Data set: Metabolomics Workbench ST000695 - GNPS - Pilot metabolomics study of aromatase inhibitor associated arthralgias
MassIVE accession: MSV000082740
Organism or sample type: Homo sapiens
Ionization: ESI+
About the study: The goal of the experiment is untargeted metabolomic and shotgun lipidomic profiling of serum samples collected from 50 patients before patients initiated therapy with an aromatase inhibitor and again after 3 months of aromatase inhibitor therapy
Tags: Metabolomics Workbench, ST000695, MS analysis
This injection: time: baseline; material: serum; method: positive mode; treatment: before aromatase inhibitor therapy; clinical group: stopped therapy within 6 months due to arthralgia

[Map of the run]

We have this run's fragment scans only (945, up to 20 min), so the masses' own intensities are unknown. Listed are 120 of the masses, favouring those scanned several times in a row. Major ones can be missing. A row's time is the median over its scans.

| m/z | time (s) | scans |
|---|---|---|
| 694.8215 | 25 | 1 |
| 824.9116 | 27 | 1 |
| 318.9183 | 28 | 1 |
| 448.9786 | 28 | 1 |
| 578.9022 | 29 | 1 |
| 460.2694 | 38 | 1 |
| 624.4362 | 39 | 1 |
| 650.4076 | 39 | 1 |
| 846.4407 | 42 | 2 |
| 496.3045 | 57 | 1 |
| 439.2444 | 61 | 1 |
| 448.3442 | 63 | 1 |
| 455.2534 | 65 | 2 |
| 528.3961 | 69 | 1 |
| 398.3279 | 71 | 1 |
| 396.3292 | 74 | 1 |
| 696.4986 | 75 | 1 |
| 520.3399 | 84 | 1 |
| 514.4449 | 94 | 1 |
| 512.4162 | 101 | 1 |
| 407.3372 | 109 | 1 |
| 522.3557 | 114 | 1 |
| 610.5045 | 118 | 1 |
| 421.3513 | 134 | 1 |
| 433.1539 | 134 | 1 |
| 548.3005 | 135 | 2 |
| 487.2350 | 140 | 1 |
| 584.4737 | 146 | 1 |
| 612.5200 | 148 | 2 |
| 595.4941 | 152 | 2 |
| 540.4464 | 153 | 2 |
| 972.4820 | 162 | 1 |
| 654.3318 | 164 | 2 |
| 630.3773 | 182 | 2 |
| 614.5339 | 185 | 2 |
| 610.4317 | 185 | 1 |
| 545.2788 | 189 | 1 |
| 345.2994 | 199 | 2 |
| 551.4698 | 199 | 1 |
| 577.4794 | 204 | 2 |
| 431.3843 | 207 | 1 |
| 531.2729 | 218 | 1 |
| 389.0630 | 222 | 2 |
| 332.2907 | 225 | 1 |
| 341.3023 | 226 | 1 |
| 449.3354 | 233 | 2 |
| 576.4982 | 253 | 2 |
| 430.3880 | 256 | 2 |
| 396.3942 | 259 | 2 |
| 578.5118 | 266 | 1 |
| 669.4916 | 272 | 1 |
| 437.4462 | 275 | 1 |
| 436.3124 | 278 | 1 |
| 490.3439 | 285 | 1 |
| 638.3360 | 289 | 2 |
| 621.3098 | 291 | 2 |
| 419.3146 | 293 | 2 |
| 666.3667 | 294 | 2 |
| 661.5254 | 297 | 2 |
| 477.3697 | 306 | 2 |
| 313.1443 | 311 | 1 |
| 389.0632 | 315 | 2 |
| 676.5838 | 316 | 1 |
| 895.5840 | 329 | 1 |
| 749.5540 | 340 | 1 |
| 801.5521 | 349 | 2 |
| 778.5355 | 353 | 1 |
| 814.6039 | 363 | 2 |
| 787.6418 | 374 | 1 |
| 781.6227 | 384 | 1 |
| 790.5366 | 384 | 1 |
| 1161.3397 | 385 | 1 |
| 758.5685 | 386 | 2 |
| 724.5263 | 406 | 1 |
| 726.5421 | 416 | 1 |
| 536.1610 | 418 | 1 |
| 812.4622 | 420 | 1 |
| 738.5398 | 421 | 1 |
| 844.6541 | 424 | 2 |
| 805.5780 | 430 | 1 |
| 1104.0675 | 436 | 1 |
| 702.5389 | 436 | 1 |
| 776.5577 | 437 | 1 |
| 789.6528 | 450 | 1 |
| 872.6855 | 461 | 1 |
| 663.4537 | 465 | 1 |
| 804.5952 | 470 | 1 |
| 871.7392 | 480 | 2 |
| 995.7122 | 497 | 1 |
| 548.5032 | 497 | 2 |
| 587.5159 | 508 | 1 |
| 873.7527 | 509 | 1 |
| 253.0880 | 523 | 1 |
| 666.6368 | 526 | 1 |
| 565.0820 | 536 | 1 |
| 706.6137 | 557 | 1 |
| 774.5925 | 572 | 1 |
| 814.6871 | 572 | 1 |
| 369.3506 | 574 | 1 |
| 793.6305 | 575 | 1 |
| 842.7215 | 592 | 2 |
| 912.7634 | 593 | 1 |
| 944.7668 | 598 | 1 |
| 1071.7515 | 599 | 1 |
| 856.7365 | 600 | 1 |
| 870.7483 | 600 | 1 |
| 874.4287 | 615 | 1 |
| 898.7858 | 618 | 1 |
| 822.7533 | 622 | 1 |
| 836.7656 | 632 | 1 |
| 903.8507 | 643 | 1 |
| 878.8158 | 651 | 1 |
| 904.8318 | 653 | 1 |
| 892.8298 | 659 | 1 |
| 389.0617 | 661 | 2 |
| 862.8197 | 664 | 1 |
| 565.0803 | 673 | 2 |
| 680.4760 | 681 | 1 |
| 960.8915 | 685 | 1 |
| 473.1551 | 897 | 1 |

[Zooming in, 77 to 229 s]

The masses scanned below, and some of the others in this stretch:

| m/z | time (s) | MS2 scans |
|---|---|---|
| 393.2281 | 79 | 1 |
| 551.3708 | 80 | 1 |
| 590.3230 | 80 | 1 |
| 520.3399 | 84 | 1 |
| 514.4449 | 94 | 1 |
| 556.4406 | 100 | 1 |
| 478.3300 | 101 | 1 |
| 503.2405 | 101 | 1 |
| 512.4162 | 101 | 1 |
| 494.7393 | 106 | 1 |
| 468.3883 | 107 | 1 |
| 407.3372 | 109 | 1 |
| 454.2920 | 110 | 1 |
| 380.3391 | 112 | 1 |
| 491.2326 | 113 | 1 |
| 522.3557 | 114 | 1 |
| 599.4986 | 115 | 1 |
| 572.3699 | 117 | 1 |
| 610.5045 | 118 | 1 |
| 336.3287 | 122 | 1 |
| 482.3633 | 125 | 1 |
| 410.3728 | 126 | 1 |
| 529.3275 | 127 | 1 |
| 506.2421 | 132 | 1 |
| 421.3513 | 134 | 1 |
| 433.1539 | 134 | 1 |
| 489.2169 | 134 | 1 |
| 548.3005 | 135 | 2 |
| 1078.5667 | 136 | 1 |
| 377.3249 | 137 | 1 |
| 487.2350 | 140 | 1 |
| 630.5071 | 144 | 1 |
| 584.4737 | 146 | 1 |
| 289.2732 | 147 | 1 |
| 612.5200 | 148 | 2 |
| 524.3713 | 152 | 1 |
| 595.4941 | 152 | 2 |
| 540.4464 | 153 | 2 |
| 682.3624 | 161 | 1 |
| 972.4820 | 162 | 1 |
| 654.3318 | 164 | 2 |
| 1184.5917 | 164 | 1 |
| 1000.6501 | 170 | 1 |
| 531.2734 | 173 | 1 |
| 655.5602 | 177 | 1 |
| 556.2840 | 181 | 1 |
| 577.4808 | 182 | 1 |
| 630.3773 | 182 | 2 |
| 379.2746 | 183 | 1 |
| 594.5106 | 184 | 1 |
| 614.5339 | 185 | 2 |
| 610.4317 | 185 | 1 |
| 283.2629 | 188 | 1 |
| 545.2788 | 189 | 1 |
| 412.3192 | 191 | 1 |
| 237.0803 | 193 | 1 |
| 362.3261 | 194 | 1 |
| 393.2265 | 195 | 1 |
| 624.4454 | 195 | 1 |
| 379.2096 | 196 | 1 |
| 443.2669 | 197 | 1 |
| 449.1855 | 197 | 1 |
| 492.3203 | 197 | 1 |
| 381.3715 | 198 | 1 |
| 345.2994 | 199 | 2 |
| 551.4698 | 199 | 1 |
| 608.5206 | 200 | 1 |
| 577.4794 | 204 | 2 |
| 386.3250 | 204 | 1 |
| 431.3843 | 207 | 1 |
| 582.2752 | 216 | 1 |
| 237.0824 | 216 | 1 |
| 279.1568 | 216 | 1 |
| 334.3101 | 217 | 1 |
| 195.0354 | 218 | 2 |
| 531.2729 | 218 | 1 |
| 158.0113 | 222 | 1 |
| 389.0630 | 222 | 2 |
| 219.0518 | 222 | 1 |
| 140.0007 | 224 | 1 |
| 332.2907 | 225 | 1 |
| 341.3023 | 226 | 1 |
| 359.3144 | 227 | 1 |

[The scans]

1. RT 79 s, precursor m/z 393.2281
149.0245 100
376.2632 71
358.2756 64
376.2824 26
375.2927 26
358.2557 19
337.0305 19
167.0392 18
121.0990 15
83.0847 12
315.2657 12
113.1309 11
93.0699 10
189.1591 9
Low-mass fragments fit 93.0699 C7H9+, 83.0847 C6H11+. Formula: undetermined. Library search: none.

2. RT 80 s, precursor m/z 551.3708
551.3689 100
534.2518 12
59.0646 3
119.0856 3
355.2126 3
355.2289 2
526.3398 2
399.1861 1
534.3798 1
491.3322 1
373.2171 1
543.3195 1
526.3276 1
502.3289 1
Best ion formula, uncertain: C30H56KO6+. Another ion of the same compound would help confirm this.

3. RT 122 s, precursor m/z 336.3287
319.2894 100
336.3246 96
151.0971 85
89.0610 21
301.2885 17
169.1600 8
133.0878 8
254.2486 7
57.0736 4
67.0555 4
Low-mass fragments fit 169.1600 C11H21O+, 89.0610 C4H9O2+. Often a marker: 89.0610 (polyethylene glycol unit); isomers are possible. Formula: undetermined. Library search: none.

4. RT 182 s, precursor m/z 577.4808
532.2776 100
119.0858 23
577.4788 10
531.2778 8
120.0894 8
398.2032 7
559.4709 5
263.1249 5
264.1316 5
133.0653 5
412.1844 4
Best ion formula, uncertain: C36H65O5+. Another ion of the same compound would help confirm this. Much of the strong signal is not assigned to this ion.

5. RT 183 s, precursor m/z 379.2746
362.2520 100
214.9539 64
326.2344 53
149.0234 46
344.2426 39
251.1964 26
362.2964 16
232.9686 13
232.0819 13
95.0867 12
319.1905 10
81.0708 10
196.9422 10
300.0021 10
Low-mass fragments fit 95.0867 C7H11+, 81.0708 C6H9+. Formula: undetermined. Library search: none.

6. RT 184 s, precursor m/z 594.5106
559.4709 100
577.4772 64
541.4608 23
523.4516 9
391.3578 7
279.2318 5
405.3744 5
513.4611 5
Ion C36H68NO5+, likely [M+NH4]+ of C36H64O5; structure open. Confidence 0.86.
Fragment ions:
559.4709: C36H63O4+
541.4608: C36H61O3+
523.4516: C36H59O2+
405.3744: C27H49O2+
391.3578: C26H47O2+
279.2318: C18H31O2+

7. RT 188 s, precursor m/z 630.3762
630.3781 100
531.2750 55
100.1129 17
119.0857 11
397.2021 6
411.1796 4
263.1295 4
Low-mass fragments fit 119.0857 C9H11+, 100.1129 C6H14N+. Candidate ion formulas, none certain: C39H52NO6+ 0.09. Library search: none.

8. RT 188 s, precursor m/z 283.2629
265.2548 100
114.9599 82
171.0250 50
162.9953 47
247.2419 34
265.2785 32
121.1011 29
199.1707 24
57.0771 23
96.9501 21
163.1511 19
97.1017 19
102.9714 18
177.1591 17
Precursor loses H2O to 265.2548, 2 H2O to 247.2419. Low-mass fragments fit 97.1017 C7H13+. Formula: undetermined. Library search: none.

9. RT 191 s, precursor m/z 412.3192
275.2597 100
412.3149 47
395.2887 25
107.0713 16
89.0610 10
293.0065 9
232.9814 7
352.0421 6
Low-mass fragments fit 89.0610 C4H9O2+. Candidate ion formulas, none certain: C27H42NO2+ 0.45. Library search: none.

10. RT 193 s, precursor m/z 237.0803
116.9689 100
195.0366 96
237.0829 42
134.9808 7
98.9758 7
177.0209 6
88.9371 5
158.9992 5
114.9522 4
Likely inorganic or metal-containing ion. Confidence 0.93.

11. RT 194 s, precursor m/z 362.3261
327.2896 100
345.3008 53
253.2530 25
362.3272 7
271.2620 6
Likely the lipid MG 17:0 (C20H40O4, [M+NH4]+). Confidence 0.83.
Fragment ions:
362.3272: C20H44NO4+ (precursor)
345.3008: C20H41O4+
327.2896: C20H39O3+
271.2620: C17H35O2+
253.2530: C17H33O+

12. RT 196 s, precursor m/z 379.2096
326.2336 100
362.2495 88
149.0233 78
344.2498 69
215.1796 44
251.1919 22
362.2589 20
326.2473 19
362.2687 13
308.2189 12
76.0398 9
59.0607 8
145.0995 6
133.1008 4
Best ion formula, uncertain: C21H31O6+. This spectrum alone may not be enough to confirm it. Much of the strong signal is not assigned to this ion.

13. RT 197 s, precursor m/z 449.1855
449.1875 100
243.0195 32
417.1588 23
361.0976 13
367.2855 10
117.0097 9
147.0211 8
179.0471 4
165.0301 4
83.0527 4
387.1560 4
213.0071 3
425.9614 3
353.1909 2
Precursor loses CH4O to 417.1588. Candidate ion formulas, none certain: C20H35O7P2+ 0.23. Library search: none.

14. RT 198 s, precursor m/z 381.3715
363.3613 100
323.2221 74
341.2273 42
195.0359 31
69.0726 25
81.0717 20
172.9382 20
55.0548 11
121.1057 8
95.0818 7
Best ion formula, uncertain: C25H49O2+.

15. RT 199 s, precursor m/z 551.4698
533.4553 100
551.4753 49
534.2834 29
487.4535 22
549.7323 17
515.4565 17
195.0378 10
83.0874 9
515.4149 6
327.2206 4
Precursor loses CH2O2 + H2O to 487.4535. Candidate ion formulas, none certain: C34H63O5+ 0.41. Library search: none.

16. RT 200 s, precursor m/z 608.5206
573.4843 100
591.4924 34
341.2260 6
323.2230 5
Precursor loses H2O + NH3 to 573.4843. Candidate ion formulas, none certain: C32H70N3O7+ 0.09. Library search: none.

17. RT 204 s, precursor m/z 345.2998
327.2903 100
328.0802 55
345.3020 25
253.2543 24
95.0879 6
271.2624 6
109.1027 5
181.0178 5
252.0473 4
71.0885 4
Comes out with scan 11, and the two masses fit one molecule, C20H40O4, as [M+NH4]+ there and [M+H]+ here. A weak lead: MG 17:0, C20H40O4, [M+H]+. This scan alone may not settle the call. Confidence 0.53.
Fragment ions:
345.3020: C20H41O4+ (precursor)
327.2903: C20H39O3+
271.2624: C17H35O2+
253.2543: C17H33O+

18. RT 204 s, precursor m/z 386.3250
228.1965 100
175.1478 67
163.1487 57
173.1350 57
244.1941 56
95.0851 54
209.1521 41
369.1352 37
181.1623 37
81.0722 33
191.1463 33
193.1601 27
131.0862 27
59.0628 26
Best ion formula, uncertain: C22H44NO4+. This scan alone may not settle the call.

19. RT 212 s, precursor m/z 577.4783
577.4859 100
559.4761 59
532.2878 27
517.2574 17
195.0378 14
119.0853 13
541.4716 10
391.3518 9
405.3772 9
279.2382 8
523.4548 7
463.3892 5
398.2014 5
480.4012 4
Best ion formula, uncertain: C36H65O5+. This scan alone may not settle the call.

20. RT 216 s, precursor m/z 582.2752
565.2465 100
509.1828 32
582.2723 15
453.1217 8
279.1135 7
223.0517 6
Best ion formula, uncertain: C29H46NO7P2+. Confidence 0.59.
Fragment ions:
582.2723: C29H46NO7P2+ (precursor)
565.2465: C29H43O7P2+
509.1828: C25H35O7P2+
453.1217: C21H27O7P2+
223.0517: C11H12O3P+

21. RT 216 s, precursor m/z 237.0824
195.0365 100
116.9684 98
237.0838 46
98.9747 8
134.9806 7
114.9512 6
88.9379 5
Likely inorganic or metal-containing ion. Confidence 0.93.

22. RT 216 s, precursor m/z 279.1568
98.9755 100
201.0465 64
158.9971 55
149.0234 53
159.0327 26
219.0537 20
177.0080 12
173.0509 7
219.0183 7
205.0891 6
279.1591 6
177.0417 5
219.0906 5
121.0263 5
Probably not a sample metabolite as such: calcium adduct ion, CaC10H27N2O4+. Confidence 0.73.

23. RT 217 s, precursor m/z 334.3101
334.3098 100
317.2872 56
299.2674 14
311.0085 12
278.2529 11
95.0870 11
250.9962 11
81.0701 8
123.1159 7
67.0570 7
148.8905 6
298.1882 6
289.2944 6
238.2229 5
Ion formula C22H40NO+; adduct and structure open.

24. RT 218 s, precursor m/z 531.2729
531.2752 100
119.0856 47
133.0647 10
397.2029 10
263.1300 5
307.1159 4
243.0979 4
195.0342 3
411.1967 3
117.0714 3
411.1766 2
Best ion formula, uncertain: C33H39O6+. Another ion of the same compound would help confirm this. Confidence 0.67.
Fragment ions:
531.2752: C33H39O6+ (precursor)
411.1967: C28H27O3+
397.2029: C24H29O5+
307.1159: C16H19O6+
263.1300: C15H19O4+
133.0647: C9H9O+
119.0856: C9H11+

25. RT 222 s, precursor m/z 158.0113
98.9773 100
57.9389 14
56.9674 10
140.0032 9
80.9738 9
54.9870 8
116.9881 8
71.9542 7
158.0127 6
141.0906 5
Likely inorganic or metal-containing ion. Confidence 0.80.

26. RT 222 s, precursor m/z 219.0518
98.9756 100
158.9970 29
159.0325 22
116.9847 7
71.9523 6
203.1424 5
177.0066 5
Likely metal adduct ion. Confidence 0.60.

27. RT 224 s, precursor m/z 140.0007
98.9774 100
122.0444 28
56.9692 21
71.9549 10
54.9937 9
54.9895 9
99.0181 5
Likely inorganic or metal-containing ion. Confidence 0.80.

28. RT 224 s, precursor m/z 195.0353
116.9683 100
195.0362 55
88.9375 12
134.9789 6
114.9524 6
Likely inorganic or metal-containing ion. Confidence 0.80.

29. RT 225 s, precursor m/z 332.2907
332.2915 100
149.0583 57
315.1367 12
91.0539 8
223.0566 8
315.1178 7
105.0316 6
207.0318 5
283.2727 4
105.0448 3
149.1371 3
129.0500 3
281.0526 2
Best ion formula, uncertain: C20H39NNaO+. Another ion of the same compound would help confirm this.

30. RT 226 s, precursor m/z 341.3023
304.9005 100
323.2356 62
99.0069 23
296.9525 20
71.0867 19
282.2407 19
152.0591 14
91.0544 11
Low-mass fragments fit 91.0544 C7H7+, 71.0867 C5H11+. Formula: undetermined. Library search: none.

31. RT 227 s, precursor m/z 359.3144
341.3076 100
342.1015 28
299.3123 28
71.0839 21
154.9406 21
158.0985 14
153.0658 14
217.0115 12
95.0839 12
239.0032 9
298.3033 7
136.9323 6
Best ion formula, uncertain: C21H43O4+. This scan alone may not settle the call.

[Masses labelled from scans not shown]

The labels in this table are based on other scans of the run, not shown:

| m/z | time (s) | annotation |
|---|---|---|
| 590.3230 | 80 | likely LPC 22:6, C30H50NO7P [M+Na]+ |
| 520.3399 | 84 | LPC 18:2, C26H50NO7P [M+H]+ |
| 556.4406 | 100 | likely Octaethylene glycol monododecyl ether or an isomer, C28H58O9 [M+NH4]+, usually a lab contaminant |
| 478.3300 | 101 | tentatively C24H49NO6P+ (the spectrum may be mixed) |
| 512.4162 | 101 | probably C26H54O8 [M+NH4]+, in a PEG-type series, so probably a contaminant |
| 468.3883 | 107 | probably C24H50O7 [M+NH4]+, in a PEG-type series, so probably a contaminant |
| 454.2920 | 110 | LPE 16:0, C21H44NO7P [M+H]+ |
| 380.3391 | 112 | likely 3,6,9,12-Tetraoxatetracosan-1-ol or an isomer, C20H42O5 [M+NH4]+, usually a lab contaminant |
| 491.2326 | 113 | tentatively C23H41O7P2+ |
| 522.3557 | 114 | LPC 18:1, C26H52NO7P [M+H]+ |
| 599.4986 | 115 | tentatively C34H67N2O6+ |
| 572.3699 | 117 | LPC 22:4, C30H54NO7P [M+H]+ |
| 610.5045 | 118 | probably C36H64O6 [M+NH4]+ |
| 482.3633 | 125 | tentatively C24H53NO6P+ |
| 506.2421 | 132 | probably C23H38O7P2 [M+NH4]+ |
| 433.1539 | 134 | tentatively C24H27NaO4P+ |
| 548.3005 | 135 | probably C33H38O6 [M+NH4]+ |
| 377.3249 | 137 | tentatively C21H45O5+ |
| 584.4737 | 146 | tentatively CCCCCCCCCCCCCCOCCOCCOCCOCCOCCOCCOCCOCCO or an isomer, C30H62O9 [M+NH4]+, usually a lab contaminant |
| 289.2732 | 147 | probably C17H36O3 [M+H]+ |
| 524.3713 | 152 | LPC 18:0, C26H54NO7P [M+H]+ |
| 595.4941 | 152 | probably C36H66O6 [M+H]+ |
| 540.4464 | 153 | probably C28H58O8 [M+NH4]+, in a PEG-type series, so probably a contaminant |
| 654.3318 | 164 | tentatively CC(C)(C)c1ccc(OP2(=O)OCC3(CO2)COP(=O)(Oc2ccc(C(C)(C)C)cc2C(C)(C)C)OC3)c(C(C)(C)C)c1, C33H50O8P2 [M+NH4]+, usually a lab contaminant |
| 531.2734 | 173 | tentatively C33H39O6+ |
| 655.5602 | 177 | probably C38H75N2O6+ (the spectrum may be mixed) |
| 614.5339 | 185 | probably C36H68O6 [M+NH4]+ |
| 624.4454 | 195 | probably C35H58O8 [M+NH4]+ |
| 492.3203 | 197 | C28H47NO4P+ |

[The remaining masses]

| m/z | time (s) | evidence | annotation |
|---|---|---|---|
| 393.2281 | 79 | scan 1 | unknown |
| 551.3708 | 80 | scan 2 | tentatively C30H56KO6+ |
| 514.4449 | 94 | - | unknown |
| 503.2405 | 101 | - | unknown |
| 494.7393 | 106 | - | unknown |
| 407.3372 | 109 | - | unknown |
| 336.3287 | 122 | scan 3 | unknown |
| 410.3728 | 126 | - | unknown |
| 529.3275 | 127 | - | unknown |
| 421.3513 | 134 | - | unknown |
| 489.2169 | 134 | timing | probably [M+H]+ of the molecule that gives 506.2421 (C23H38O7P2) |
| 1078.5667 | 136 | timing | probably [2M+NH4]+ of the molecule that gives 548.3005 (C33H38O6) |
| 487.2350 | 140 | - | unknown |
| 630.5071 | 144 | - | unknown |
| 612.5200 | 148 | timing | probably [M+NH4]+ of the molecule that gives 595.4941 (C36H66O6) |
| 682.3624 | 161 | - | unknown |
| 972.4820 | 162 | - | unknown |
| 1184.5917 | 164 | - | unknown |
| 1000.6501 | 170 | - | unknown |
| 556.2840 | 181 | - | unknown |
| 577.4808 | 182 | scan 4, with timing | probably [M+H]+ of the molecule that gives 594.5106 (C36H64O5) |
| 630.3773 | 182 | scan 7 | unknown |
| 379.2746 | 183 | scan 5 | unknown |
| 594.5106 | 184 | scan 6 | probably C36H64O5 [M+NH4]+ |
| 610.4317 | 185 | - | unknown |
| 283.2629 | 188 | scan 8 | unknown |
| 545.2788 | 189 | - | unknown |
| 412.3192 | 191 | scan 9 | unknown |
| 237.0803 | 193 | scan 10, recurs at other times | probably an inorganic or metal-containing ion (perhaps background, or a peak's tail) |
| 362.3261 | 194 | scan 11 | likely MG 17:0, C20H40O4 [M+NH4]+ |
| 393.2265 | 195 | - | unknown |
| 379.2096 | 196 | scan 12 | tentatively C21H31O6+ (the spectrum may be mixed) |
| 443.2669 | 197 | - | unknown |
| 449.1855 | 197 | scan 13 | unknown |
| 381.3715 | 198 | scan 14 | tentatively C25H49O2+ |
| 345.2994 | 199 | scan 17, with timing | probably [M+H]+ of the molecule that gives 362.3261 (likely MG 17:0) |
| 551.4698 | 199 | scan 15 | unknown |
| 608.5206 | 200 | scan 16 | unknown |
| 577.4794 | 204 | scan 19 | tentatively C36H65O5+ |
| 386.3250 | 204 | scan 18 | tentatively C22H44NO4+ |
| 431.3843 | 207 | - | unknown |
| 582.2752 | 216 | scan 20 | tentatively C29H46NO7P2+ |
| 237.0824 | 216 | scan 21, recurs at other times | probably an inorganic or metal-containing ion (perhaps background, or a peak's tail) |
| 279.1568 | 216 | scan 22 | probably a calcium adduct ion |
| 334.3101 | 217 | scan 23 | probably C22H40NO+ |
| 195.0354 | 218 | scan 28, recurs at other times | probably an inorganic or metal-containing ion (perhaps background, or a peak's tail) |
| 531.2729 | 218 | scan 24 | tentatively C33H39O6+ |
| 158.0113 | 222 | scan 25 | probably an inorganic or metal-containing ion |
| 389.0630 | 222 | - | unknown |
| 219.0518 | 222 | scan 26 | probably a metal adduct ion |
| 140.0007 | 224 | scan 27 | probably an inorganic or metal-containing ion |
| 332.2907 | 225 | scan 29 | tentatively C20H39NNaO+ |
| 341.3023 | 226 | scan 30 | unknown |
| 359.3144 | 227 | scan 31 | tentatively C21H43O4+ |

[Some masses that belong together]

- At 132 s, 2 masses probably come from one molecule, C23H38O7P2: 506.2421 [M+NH4]+ and 489.2169 [M+H]+.
- At 135 s, 2 masses probably come from one molecule, C33H38O6: 548.3005 [M+NH4]+ and 1078.5667 [2M+NH4]+.
- At 152 s, 2 masses probably come from one molecule, C36H66O6: 595.4941 [M+H]+ and 612.5200 [M+NH4]+.
- At 184 s, 2 masses probably come from one molecule, C36H64O5: 594.5106 [M+NH4]+ and 577.4808 [M+H]+.
- At 194 s, 2 masses probably come from one molecule, likely MG 17:0 (C20H40O4): 362.3261 [M+NH4]+ and 345.2994 [M+H]+.